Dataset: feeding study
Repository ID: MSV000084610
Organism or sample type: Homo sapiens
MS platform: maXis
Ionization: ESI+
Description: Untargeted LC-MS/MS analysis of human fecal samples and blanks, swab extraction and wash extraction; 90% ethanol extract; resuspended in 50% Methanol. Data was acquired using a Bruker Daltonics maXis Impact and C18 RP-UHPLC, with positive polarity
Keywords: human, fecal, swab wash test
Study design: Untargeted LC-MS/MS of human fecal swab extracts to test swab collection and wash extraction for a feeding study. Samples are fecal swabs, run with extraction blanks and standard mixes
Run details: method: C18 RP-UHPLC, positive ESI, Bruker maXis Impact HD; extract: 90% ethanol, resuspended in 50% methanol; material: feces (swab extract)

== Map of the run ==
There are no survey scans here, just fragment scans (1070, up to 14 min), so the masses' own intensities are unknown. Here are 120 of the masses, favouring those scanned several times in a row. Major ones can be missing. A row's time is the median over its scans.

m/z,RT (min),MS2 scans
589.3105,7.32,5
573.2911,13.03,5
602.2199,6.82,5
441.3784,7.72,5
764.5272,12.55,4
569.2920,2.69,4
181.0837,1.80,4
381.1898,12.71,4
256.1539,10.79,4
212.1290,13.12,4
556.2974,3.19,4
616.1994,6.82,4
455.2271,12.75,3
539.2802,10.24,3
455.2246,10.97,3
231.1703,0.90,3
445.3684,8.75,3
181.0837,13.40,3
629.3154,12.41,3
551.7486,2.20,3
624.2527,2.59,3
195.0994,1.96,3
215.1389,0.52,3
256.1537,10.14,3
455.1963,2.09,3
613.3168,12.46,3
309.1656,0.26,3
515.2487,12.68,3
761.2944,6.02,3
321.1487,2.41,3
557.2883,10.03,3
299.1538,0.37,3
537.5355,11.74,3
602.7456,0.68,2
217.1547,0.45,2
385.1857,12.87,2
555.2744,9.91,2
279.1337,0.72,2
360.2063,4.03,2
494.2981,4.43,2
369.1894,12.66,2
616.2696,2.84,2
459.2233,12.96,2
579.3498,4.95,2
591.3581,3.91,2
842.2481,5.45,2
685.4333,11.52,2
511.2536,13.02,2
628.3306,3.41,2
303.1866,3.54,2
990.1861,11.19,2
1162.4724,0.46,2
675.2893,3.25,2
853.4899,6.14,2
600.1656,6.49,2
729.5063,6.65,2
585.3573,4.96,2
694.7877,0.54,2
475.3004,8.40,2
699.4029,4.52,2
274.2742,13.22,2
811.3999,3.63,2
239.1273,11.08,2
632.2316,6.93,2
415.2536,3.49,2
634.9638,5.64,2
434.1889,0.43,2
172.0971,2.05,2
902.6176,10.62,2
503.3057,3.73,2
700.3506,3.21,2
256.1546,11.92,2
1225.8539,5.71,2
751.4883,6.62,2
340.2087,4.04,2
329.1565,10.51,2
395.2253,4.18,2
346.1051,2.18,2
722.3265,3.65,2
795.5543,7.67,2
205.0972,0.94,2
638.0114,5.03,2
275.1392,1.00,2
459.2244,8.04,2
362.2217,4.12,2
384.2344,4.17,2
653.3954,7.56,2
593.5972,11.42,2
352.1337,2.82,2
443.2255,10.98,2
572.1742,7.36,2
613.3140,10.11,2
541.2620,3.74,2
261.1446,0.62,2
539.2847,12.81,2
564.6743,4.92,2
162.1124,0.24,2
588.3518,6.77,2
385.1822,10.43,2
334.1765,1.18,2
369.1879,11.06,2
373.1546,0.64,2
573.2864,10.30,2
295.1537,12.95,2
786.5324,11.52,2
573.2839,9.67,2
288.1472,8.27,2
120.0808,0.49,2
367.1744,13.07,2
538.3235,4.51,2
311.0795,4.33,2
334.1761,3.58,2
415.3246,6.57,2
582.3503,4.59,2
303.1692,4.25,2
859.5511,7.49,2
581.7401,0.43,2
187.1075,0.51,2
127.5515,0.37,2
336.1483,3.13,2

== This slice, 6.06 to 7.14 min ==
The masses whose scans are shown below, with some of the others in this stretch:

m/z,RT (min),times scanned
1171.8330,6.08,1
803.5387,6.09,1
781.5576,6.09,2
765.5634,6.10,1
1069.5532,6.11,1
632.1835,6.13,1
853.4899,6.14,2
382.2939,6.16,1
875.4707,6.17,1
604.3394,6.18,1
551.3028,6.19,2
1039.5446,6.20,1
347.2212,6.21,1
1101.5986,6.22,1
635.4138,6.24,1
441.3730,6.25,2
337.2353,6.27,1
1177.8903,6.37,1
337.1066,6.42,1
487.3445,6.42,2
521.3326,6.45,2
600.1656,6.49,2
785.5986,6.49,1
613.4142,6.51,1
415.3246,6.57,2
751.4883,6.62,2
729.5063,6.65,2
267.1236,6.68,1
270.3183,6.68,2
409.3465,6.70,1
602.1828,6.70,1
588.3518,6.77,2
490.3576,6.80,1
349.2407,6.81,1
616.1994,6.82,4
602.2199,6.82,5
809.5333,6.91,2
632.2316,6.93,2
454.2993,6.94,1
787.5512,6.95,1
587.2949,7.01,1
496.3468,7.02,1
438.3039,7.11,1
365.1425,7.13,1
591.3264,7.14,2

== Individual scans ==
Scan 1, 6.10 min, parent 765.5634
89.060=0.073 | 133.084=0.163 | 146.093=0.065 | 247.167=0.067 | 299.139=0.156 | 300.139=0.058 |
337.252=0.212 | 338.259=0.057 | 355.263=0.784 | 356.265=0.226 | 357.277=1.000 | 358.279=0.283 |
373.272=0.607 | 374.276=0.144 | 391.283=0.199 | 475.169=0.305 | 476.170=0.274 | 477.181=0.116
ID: Small ions: 89.060 C4H9O2+.

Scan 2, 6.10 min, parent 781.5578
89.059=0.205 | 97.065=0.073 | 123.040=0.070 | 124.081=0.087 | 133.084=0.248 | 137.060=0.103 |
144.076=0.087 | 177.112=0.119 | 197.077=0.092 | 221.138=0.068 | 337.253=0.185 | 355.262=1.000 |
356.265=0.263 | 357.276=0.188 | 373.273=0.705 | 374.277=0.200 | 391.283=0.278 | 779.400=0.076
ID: Ion formula probably C48H77O8+. A better scan would help confirm this. Estimated probability 0.78.
Peak formulas, by exact mass: m/z 97.065 C6H9O+; m/z 137.060 C8H9O2+; m/z 337.253 C24H33O+; m/z 355.262 C24H35O2+; m/z 373.273 C24H37O3+; m/z 391.283 C24H39O4+

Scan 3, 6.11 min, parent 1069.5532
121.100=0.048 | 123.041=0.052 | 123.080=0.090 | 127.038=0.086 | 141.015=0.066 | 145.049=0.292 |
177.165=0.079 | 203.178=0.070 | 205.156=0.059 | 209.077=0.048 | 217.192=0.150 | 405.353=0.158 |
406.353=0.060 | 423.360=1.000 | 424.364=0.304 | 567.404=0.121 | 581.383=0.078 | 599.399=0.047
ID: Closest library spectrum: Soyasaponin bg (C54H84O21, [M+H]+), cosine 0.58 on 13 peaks; too weak to name it.

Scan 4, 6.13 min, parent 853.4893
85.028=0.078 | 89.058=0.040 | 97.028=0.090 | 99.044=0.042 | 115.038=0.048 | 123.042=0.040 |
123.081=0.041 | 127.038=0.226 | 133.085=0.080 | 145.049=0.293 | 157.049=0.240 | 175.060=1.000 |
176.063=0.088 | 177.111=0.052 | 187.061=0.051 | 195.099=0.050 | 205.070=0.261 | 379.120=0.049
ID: Composition C45H73O15+; not identified further. Estimated probability 0.97.
Peak formulas, by exact mass: m/z 85.028 C4H5O2+; m/z 97.028 C5H5O2+; m/z 99.044 C5H7O2+; m/z 123.081 C8H11O+; m/z 127.038 C6H7O3+; m/z 133.085 C6H13O3+; m/z 145.049 C6H9O4+; m/z 157.049 C7H9O4+; m/z 175.060 C7H11O5+; m/z 187.061 C8H11O5+; m/z 205.070 C8H13O6+

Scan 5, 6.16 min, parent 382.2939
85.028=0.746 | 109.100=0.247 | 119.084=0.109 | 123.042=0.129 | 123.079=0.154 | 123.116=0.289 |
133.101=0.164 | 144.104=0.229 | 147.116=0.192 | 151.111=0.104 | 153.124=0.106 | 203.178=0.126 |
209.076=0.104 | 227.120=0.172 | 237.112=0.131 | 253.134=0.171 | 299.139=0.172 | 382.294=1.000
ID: Ion formula probably C22H40NO4+.

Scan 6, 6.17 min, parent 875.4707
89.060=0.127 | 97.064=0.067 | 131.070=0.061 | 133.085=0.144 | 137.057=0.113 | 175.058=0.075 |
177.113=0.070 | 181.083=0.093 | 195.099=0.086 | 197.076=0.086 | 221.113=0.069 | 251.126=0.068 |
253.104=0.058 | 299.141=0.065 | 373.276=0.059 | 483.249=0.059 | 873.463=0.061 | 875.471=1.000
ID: Ion C45H72NaO15+, likely [M+Na]+ of C45H72O15; structure open. This ion alone may not settle the call. Estimated probability 0.84.
Peak formulas, by exact mass: m/z 89.060 C4H9O2+; m/z 131.070 C6H11O3+; m/z 137.057 C6H10NaO2+; m/z 175.058 C5H12NaO5+; m/z 177.113 C8H17O4+; m/z 181.083 C8H14NaO3+; m/z 195.099 C9H16NaO3+; m/z 251.126 C12H20NaO4+; m/z 253.104 C11H18NaO5+; m/z 299.141 C20H20NaO+; m/z 875.471 C45H72NaO15+ precursor

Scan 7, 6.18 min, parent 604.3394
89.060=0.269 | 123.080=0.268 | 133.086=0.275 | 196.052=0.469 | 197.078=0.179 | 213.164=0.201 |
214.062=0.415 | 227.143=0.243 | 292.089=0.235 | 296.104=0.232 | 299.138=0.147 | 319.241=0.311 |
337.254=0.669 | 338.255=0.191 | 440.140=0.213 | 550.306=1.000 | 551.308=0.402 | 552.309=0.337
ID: Neutral losses: 3 H2O to 550.306. Small ions: 133.086 C6H13O3+, 89.060 C4H9O2+.

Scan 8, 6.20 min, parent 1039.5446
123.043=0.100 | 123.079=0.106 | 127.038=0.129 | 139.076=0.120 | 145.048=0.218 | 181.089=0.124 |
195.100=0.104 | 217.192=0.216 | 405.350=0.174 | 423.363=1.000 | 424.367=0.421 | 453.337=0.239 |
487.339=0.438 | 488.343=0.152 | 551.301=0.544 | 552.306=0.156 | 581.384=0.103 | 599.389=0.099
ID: Composition C53H83O20+; not identified further. A better scan would help confirm this.

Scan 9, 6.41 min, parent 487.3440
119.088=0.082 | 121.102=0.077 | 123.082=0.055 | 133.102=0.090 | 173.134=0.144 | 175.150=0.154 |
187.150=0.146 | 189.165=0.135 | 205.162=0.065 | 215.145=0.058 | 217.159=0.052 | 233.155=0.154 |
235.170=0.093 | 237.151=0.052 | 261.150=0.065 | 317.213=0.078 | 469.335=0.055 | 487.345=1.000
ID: Ion formula probably C30H47O5+. A better scan would help confirm this.

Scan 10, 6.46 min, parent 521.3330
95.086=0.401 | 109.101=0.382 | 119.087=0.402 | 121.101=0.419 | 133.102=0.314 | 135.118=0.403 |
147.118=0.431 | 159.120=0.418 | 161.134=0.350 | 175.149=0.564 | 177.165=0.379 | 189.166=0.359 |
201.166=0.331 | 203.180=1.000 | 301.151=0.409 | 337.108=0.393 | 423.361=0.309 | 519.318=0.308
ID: Small ions: 135.118 C10H15+, 133.102 C10H13+, 121.101 C9H13+, 109.101 C8H13+, 95.086 C7H11+.

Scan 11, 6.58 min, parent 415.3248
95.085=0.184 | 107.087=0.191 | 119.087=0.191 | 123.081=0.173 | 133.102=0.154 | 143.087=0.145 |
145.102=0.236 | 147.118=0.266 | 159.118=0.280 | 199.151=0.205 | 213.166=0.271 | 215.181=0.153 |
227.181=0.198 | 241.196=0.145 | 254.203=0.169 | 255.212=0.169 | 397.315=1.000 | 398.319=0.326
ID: Neutral losses: H2O to 397.315. Small ions: 145.102 C11H13+, 123.081 C8H11O+, 95.085 C7H11+.

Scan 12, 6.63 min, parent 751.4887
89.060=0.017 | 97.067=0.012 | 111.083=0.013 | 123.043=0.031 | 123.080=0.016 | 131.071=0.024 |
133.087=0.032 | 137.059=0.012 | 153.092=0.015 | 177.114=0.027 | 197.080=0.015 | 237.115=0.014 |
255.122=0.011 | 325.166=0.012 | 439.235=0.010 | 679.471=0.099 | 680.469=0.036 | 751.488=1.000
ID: Small ions: 153.092 C9H13O2+, 133.087 C6H13O3+, 131.071 C6H11O3+, 89.060 C4H9O2+.

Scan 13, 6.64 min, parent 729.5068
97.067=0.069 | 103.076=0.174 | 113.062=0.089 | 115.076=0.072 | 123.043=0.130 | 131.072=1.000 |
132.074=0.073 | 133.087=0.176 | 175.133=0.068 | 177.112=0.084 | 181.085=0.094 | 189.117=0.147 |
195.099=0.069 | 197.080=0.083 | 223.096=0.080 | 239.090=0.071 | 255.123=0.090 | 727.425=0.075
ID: No annotation.

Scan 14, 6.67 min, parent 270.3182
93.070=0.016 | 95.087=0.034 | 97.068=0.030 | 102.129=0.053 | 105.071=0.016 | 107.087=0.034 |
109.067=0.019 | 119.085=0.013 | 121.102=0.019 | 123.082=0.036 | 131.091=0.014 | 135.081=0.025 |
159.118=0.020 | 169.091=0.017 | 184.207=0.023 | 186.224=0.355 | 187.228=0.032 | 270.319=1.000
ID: Unknown.

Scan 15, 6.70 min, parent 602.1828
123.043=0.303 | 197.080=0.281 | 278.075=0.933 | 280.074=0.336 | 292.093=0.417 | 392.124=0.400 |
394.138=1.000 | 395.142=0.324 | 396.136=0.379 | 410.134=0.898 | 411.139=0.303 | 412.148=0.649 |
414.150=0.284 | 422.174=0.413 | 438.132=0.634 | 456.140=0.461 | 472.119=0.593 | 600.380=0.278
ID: Candidate ion formulas, none certain: C24H32N3O15+ 0.12.

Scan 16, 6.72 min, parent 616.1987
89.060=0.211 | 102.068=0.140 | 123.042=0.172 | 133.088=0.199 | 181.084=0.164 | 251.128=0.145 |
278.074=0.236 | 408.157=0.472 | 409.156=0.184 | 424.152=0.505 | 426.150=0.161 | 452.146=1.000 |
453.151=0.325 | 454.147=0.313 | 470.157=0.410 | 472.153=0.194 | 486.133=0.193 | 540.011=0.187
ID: Neutral losses: C6H10O5 to 454.147. Small ions: 89.060 C4H9O2+.

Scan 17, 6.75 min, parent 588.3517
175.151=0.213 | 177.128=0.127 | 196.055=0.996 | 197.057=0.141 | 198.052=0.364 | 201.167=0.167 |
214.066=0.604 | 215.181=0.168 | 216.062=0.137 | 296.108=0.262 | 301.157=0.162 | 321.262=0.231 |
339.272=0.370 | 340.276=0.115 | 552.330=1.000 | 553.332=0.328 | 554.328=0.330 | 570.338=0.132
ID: Neutral losses: 2 H2O to 552.330.

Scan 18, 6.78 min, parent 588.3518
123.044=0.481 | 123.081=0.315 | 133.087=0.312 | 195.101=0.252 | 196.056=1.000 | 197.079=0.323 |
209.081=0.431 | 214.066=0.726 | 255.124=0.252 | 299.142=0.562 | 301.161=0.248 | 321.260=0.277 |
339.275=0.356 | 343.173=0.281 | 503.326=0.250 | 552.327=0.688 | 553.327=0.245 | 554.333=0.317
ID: Small ions: 123.044 C7H7O2+.

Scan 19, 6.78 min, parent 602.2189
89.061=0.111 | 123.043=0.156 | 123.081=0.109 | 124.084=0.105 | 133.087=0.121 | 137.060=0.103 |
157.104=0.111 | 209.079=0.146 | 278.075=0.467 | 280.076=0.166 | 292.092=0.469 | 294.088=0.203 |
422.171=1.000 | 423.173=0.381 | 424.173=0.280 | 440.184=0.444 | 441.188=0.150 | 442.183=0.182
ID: Small ions: 89.061 C4H9O2+.

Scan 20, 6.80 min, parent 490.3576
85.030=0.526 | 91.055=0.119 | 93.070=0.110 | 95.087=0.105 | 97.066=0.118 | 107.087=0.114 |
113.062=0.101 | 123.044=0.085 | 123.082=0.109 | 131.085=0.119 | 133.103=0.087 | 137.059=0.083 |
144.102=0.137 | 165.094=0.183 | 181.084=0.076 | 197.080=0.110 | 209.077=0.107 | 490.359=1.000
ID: Small ions: 144.102 C7H14NO2+, 131.085 C10H11+, 97.066 C6H9O+, 93.070 C7H9+, 91.055 C7H7+.

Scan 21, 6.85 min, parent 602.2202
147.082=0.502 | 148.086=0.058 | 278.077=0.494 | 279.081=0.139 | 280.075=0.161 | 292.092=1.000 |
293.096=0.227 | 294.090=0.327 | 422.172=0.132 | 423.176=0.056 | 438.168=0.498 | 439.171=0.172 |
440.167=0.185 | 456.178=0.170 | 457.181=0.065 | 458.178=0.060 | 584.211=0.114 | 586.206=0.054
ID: Neutral losses: H2O to 584.211, C6H10O5 to 440.167.

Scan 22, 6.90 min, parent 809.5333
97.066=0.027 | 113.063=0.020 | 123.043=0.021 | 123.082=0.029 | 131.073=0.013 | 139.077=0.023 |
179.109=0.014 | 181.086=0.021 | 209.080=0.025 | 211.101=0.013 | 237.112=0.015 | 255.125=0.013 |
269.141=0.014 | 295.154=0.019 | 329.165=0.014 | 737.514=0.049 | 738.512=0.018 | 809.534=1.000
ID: Small ions: 97.066 C6H9O+.

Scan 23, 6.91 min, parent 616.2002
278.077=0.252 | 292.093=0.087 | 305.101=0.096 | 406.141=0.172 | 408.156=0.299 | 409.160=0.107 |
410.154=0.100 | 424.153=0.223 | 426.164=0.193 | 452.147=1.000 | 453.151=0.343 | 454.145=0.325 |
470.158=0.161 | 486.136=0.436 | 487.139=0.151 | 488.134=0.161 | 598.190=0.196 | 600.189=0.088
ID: Candidate ion formulas, none certain: C23H39NO16P+ 0.52; C28H35NNaO13+ 0.46. Assuming C23H39NO16P+: peaks explained: 598.190 C23H37NO15P+, 488.134 C20H27NO11P+, 486.136 C17H29NO13P+, 470.158 C21H29NO9P+, 452.147 C21H27NO8P+, 424.153 C20H27NO7P+, 408.156 C20H27NO6P+, 406.141 C20H25NO6P+, 305.101 C16H17O6+. Neutral losses: H2O to 598.190.

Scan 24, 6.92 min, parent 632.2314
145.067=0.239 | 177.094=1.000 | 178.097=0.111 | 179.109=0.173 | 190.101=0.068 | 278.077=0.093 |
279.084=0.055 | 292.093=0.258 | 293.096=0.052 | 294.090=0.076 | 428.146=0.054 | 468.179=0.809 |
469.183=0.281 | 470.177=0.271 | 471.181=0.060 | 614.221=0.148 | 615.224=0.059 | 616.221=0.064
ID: Neutral losses: H2O to 614.221, C6H10O5 to 470.177.

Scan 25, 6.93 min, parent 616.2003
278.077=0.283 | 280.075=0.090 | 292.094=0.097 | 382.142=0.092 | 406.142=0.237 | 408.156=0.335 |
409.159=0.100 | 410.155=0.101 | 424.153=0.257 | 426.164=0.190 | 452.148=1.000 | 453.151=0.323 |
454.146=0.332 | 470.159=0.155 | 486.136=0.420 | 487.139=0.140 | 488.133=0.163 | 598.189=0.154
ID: Candidate ion formulas, none certain: C23H39NO16P+ 0.69; C28H35NNaO13+ 0.23. Assuming C23H39NO16P+: assigned product ions: 598.189 C23H37NO15P+, 488.133 C20H27NO11P+, 486.136 C17H29NO13P+, 470.159 C21H29NO9P+, 454.146 C17H29NO11P+, 452.148 C21H27NO8P+, 424.153 C20H27NO7P+, 408.156 C20H27NO6P+, 406.142 C20H25NO6P+, 292.094 C11H19NO6P+. Neutral losses: H2O to 598.189, C6H10O5 to 454.146.

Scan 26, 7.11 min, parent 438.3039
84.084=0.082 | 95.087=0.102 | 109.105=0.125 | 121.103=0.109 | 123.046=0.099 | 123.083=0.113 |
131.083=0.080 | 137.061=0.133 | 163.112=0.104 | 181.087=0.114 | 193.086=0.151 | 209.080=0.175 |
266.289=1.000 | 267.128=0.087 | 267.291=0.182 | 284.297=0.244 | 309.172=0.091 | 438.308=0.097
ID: No confident match or formula.

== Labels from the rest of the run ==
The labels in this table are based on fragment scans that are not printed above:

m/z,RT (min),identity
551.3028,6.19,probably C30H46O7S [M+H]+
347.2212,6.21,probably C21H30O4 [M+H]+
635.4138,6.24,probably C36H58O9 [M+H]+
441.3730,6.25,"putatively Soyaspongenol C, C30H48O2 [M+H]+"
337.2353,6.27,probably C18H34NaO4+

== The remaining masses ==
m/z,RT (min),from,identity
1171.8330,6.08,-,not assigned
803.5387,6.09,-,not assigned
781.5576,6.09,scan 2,tentatively C48H77O8+
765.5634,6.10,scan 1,not assigned
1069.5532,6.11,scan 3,not assigned
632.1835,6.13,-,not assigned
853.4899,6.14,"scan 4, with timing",probably [M+H]+ of the molecule that gives 875.4707 (C45H72O15)
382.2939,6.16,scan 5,tentatively C22H40NO4+
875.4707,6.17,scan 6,probably C45H72O15 [M+Na]+
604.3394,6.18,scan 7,not assigned
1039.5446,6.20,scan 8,probably C53H83O20+
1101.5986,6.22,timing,probably [2M+H]+ of the molecule that gives 551.3028 (C30H46O7S)
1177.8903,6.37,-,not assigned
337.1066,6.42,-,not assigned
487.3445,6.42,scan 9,tentatively C30H47O5+
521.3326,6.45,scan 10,not assigned
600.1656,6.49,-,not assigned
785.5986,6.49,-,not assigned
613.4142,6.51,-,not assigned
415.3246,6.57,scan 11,not assigned
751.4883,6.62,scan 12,not assigned
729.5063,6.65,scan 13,not assigned
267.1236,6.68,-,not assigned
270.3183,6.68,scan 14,not assigned
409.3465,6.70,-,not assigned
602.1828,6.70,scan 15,not assigned
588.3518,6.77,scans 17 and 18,not assigned
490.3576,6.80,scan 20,not assigned
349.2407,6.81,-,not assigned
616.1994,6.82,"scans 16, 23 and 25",not assigned
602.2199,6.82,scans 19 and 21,not assigned
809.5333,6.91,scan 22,not assigned
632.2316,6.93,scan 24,not assigned
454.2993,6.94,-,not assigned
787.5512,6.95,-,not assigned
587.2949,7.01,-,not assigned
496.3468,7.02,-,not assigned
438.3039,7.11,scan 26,not assigned
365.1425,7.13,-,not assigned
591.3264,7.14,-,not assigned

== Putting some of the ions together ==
- At 6.17 min, 2 masses probably come from one molecule, C45H72O15: 875.4707 [M+Na]+ and 853.4899 [M+H]+.
- At 6.19 min, 2 masses probably come from one molecule, C30H46O7S: 551.3028 [M+H]+ and 1101.5986 [2M+H]+.